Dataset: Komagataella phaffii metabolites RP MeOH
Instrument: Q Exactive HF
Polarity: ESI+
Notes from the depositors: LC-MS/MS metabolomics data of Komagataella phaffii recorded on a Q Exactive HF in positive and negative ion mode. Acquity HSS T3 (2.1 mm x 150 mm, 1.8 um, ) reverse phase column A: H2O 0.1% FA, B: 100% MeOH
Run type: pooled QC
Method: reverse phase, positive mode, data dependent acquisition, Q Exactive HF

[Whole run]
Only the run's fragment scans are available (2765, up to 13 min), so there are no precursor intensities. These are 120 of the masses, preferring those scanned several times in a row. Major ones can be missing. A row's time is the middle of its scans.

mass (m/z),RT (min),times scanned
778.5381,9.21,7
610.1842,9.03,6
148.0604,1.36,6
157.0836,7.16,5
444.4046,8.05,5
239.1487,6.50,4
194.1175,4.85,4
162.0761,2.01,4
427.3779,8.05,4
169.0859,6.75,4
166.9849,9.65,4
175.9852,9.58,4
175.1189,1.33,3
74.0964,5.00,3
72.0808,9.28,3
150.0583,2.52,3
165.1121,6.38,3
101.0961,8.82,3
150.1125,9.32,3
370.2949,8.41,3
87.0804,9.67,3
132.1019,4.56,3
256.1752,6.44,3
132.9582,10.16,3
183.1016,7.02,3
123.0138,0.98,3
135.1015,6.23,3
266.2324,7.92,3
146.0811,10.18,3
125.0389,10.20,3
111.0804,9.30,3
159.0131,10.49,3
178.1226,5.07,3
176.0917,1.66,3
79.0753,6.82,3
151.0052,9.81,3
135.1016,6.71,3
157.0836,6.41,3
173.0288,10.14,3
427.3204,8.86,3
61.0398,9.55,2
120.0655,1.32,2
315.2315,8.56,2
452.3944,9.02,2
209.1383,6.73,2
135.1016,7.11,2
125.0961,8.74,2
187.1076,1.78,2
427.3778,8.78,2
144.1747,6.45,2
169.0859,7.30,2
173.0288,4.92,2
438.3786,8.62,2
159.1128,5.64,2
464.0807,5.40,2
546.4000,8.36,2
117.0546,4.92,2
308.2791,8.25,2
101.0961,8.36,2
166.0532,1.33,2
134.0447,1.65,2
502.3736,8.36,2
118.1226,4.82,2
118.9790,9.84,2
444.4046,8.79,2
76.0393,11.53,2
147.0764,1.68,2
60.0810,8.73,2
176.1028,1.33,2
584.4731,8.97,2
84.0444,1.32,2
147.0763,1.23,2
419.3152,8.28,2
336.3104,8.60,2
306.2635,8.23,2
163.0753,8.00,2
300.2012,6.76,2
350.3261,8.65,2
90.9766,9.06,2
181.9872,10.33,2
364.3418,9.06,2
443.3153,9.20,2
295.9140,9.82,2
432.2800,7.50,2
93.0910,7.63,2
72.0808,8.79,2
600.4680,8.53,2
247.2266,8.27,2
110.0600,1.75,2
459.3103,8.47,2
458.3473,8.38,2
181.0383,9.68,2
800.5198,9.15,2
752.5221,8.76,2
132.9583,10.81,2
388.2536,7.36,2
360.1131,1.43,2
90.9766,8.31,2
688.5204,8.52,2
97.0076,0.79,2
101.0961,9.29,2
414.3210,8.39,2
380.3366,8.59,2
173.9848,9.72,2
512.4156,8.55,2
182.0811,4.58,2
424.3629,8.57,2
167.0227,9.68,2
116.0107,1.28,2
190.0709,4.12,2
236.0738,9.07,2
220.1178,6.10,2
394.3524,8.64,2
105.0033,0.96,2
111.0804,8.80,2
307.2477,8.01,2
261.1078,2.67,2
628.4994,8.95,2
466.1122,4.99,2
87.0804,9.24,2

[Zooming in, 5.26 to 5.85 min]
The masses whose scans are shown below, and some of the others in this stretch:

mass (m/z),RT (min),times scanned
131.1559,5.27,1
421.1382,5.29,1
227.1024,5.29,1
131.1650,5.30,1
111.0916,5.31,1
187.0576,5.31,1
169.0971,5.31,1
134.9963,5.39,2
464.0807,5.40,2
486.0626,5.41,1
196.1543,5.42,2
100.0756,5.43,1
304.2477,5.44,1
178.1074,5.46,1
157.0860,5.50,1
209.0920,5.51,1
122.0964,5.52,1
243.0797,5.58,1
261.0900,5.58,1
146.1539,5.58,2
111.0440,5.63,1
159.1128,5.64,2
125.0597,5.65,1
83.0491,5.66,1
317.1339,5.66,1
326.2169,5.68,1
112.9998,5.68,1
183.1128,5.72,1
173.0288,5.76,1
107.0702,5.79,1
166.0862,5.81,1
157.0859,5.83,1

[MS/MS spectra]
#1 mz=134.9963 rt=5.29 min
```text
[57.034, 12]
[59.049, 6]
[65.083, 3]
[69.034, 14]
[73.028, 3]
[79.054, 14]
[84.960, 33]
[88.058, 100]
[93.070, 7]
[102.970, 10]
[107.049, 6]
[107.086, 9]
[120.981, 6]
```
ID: Mass differences fit CH4O to 102.970. No confident formula. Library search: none.

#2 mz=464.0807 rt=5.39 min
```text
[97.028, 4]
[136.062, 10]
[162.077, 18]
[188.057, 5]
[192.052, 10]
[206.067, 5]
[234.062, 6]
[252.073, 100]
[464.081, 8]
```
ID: Level 2: 2-[[9-[(2S,3S,4R,5R)-3,4-dihydroxy-5-(phosphonooxymethyl)oxolan-2-yl]purin-6-yl]amino]butanedioic acid | C14H18N5O11P | [M+H]+ | O=C(O)CC(Nc1ncnc2c1ncn2C1OC(COP(=O)(O)O)C(O)C1O)C(=O)O.
Fragment ions: 464.081 = C14H19N5O11P+ (precursor); 252.073 = C9H10N5O4+ (*n1cnc2c(NC(CC(=O)O)C(=O)O)ncnc21); 234.062 = C9H8N5O3+; 206.067 = C8H8N5O2+; 192.052 = C7H6N5O2+; 188.057 = C8H6N5O+; 162.077 = C7H8N5+; 136.062 = C5H6N5+ protonated adenine; 97.028 = C5H5O2+

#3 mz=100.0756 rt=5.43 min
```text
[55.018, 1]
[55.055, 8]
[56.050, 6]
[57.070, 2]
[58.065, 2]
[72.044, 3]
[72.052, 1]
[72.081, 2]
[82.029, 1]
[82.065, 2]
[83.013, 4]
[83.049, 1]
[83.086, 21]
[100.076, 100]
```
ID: Ion formula C5H10NO+; adduct and structure open.

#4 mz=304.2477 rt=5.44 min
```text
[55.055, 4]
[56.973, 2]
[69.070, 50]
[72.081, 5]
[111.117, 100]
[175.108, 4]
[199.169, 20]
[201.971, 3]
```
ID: Ion formula C16H34NO4+; adduct and structure open. Confidence 1.00. Likely class: Carboxylic acids and derivatives.
Fragment ions: 199.169 = C12H23O2+; 111.117 = C8H15+; 69.070 = C5H9+

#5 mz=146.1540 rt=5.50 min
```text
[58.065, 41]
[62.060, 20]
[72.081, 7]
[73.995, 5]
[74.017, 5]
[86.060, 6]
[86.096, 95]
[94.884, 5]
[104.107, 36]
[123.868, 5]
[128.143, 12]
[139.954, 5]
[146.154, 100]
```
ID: Likely formula C8H19NO ([M+H]+, ion C8H20NO+). Confidence 0.86. Likely class: Organonitrogen compounds.
Fragment ions: 146.154 = C8H20NO+ (precursor); 128.143 = C8H18N+; 104.107 = C5H14NO+; 86.096 = C5H12N+; 72.081 = C4H10N+; 62.060 = C2H8NO+; 58.065 = C3H8N+
Ranked candidates for C8H19NO [M+H]+: N-ethyl-N-propylpropan-1-amine oxide, CCC[N+]([O-])(CC)CCC 0.31; CCCC[N+](C)([O-])CCC (in silico) 0.06; something else 0.63

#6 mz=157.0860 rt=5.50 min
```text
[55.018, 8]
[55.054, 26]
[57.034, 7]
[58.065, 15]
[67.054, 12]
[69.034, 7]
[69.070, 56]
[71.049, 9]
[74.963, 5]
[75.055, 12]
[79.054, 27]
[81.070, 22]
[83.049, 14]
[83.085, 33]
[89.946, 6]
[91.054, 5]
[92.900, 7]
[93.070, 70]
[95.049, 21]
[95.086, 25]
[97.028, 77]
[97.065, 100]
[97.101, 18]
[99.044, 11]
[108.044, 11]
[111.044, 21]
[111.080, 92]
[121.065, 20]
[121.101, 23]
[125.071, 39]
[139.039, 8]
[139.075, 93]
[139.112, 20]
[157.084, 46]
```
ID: Ion formula C8H13O3+; adduct and structure open. Confidence 1.00.
Fragment ions: 157.084 = C8H13O3+ (precursor); 139.075 = C8H11O2+; 121.065 = C8H9O+; 111.080 = C7H11O+; 111.044 = C6H7O2+; 99.044 = C5H7O2+; 97.065 = C6H9O+; 97.028 = C5H5O2+; 95.086 = C7H11+; 95.049 = C6H7O+; 93.070 = C7H9+; 91.054 = C7H7+; 83.085 = C6H11+; 83.049 = C5H7O+; 81.070 = C6H9+; 79.054 = C6H7+; 71.049 = C4H7O+; 69.070 = C5H9+; 69.034 = C4H5O+; 67.054 = C5H7+; 57.034 = C3H5O+; 55.054 = C4H7+; 55.018 = C3H3O+

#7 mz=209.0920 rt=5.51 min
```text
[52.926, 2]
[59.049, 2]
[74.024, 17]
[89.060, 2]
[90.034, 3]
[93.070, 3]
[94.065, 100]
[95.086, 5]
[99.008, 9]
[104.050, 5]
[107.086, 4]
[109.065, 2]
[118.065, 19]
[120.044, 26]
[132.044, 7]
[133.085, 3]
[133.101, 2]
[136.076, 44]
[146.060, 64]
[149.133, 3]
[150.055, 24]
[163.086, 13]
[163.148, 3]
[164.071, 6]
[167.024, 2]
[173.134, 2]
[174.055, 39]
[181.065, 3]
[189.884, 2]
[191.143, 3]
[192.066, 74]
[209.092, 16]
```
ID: [M+H]+ of Kynurenine (C10H12N2O3); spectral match. Nc1ccccc1C(=O)CC(N)C(=O)O.
Fragment ions: 209.092 = C10H13N2O3+ (precursor); 192.066 = C10H10NO3+; 174.055 = C10H8NO2+; 164.071 = C9H10NO2+; 163.086 = C9H11N2O+; 150.055 = C8H8NO2+; 146.060 = C9H8NO+; 136.076 = C8H10NO+ (*CC(=O)c1ccccc1N); 132.044 = C8H6NO+; 120.044 = C7H6NO+ (*C(=O)c1ccccc1N); 118.065 = C8H8N+; 104.050 = C7H6N+; 99.008 = C4H3O3+; 94.065 = C6H8N+ (*c1ccccc1N); 74.024 = C2H4NO2+

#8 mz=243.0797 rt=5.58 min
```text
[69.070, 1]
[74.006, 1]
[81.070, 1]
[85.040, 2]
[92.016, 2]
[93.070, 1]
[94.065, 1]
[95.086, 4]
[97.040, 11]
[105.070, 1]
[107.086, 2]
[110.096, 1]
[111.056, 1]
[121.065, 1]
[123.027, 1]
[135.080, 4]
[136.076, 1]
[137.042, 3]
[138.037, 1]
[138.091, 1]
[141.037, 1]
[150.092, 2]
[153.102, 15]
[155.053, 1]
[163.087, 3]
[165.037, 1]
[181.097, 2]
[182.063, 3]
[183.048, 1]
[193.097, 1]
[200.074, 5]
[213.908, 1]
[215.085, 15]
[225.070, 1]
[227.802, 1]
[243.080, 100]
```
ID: Ion formula C10H15N2O3S+; adduct and structure open. Another ion of the same compound would help confirm this. Confidence 0.92.
Fragment ions: 243.080 = C10H15N2O3S+ (precursor); 225.070 = C10H13N2O2S+; 215.085 = C9H15N2O2S+; 200.074 = C9H14NO2S+; 193.097 = C10H13N2O2+; 183.048 = C9H11O2S+; 182.063 = C9H12NOS+; 181.097 = C9H13N2O2+; 165.037 = C9H9OS+; 163.087 = C9H11N2O+; 155.053 = C8H11OS+; 153.102 = C8H13N2O+; 150.092 = C9H12NO+; 141.037 = C7H9OS+; 138.091 = C8H12NO+; 138.037 = C7H8NS+; 137.042 = C8H9S+; 136.076 = C8H10NO+; 135.080 = C9H11O+; 123.027 = C7H7S+; 121.065 = C8H9O+; 111.056 = C5H7N2O+; 110.096 = C7H12N+; 107.086 = C8H11+; 105.070 = C8H9+; 97.040 = C4H5N2O+; 95.086 = C7H11+; 94.065 = C6H8N+; 93.070 = C7H9+; 92.016 = C2H6NOS+; 85.040 = C3H5N2O+; 81.070 = C6H9+; 74.006 = C2H4NS+; 69.070 = C5H9+

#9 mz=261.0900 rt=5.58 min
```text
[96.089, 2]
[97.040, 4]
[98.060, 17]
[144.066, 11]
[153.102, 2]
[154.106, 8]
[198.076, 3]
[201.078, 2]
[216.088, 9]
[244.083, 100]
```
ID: Ion formula C10H17N2O4S+; adduct and structure open. This scan alone may not settle the call. Some main peaks are unassigned, so the spectrum may be mixed.

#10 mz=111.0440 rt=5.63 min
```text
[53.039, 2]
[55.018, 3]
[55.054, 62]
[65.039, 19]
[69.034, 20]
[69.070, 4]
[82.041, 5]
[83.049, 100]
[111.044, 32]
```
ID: Ion formula C6H7O2+; adduct and structure open. May be an in-source fragment. Confidence 1.00.
Fragment ions: 111.044 = C6H7O2+ (precursor); 83.049 = C5H7O+; 69.034 = C4H5O+; 65.039 = C5H5+; 55.054 = C4H7+

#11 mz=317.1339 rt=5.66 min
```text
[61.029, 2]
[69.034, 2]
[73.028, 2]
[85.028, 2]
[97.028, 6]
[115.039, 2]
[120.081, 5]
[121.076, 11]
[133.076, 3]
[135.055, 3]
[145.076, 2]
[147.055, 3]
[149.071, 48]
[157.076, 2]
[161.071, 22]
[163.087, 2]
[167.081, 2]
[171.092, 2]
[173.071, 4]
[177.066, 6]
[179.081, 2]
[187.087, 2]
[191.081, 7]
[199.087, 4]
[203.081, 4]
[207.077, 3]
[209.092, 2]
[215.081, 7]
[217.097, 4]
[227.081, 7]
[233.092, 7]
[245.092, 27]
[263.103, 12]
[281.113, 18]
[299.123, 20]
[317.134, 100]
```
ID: Likely formula C13H20N2O7 ([M+H]+, ion C13H21N2O7+). Confidence 1.00.
Fragment ions: 317.134 = C13H21N2O7+ (precursor); 299.123 = C13H19N2O6+; 281.113 = C13H17N2O5+; 263.103 = C13H15N2O4+; 245.092 = C13H13N2O3+; 233.092 = C12H13N2O3+; 227.081 = C13H11N2O2+; 217.097 = C12H13N2O2+; 215.081 = C12H11N2O2+; 209.092 = C10H13N2O3+; 207.077 = C10H11N2O3+; 203.081 = C11H11N2O2+; 199.087 = C12H11N2O+; 191.081 = C10H11N2O2+; 173.071 = C10H9N2O+; 171.092 = C11H11N2+; 167.081 = C8H11N2O2+; 163.087 = C9H11N2O+; 161.071 = C9H9N2O+; 157.076 = C10H9N2+; 149.071 = C8H9N2O+; 147.055 = C8H7N2O+; 145.076 = C9H9N2+; 135.055 = C7H7N2O+; 133.076 = C8H9N2+; 121.076 = C7H9N2+; 120.081 = C8H10N+; 97.028 = C5H5O2+; 61.029 = C2H5O2+

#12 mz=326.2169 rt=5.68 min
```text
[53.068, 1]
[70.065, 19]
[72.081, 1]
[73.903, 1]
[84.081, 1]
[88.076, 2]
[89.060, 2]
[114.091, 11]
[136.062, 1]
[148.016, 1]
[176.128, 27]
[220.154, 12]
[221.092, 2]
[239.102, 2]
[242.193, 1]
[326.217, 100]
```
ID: Likely formula C14H31NO7 ([M+H]+, ion C14H32NO7+). Confidence 0.99.
Fragment ions: 326.217 = C14H32NO7+ (precursor); 220.154 = C10H22NO4+; 176.128 = C8H18NO3+; 114.091 = C6H12NO+; 89.060 = C4H9O2+; 88.076 = C4H10NO+; 84.081 = C5H10N+; 72.081 = C4H10N+; 70.065 = C4H8N+
Ranked candidates for C14H31NO7 [M+H]+: OCCOCCOCCNCCOCCOCCOCCO 0.39; 2-[bis[2-[2-(2-hydroxyethoxy)ethoxy]ethyl]amino]ethanol, OCCOCCOCCN(CCO)CCOCCOCCO 0.11; OCCOCCOCCN(CCOCCO)CCOCCO 0.05; something else 0.45

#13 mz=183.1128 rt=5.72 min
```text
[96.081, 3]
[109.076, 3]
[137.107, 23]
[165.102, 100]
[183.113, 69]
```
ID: Likely formula C9H14N2O2 ([M+H]+, ion C9H15N2O2+). Confidence 0.99.
Fragment ions: 183.113 = C9H15N2O2+ (precursor); 165.102 = C9H13N2O+; 137.107 = C8H13N2+

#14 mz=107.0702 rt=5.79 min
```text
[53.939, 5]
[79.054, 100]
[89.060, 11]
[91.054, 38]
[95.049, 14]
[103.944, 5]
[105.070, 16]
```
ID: Likely formula C4H10O3 ([M+H]+, ion C4H11O3+). Some main peaks are unassigned, so the spectrum may be mixed.

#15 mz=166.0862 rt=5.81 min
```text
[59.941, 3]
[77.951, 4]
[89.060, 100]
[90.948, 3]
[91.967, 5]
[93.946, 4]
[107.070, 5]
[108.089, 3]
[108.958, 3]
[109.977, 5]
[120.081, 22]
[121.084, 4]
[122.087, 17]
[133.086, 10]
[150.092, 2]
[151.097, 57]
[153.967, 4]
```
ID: Likely formula C9H11NO2 ([M+H]+, ion C9H12NO2+). Confidence 0.97.
Fragment ions: 120.081 = C8H10N+
Ranked candidates for C9H11NO2 [M+H]+: Phenylalanine, NC(Cc1ccccc1)C(=O)O 0.25; something else 0.75

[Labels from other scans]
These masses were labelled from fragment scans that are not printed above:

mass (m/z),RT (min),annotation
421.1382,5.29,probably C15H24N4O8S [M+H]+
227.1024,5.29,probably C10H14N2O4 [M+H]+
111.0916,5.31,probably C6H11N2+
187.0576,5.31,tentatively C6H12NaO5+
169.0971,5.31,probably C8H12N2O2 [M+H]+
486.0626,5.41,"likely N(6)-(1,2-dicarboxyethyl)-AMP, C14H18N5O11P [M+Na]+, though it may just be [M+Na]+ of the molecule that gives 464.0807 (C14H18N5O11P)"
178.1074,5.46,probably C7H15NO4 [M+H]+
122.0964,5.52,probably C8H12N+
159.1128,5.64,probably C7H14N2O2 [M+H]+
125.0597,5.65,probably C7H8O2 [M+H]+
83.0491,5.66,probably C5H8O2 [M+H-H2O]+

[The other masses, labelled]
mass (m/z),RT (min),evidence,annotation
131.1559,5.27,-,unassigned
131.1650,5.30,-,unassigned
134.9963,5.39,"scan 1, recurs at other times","unassigned (perhaps background, or a peak's tail)"
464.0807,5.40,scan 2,"putatively 2-[[9-[(2S,3S,4R,5R)-3,4-dihydroxy-5-(phosphonooxymethyl)oxolan-2-yl]purin-6-yl]amino]butanedioic acid, C14H18N5O11P [M+H]+"
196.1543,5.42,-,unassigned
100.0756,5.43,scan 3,probably C5H10NO+
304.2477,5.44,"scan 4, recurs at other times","C16H34NO4+ (perhaps background, or a peak's tail)"
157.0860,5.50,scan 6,C8H13O3+
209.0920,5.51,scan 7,"putatively Kynurenine, C10H12N2O3 [M+H]+"
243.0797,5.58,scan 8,probably C10H15N2O3S+
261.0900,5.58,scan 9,probably C10H17N2O4S+ (the spectrum may be mixed)
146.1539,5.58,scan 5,probably C8H19NO [M+H]+
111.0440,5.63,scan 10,C6H7O2+
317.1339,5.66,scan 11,probably C13H20N2O7 [M+H]+
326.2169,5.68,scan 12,probably C14H31NO7 [M+H]+
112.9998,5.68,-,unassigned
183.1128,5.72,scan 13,probably C9H14N2O2 [M+H]+
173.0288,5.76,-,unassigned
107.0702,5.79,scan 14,probably C4H10O3 [M+H]+ (the spectrum may be mixed)
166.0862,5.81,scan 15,probably C9H11NO2 [M+H]+
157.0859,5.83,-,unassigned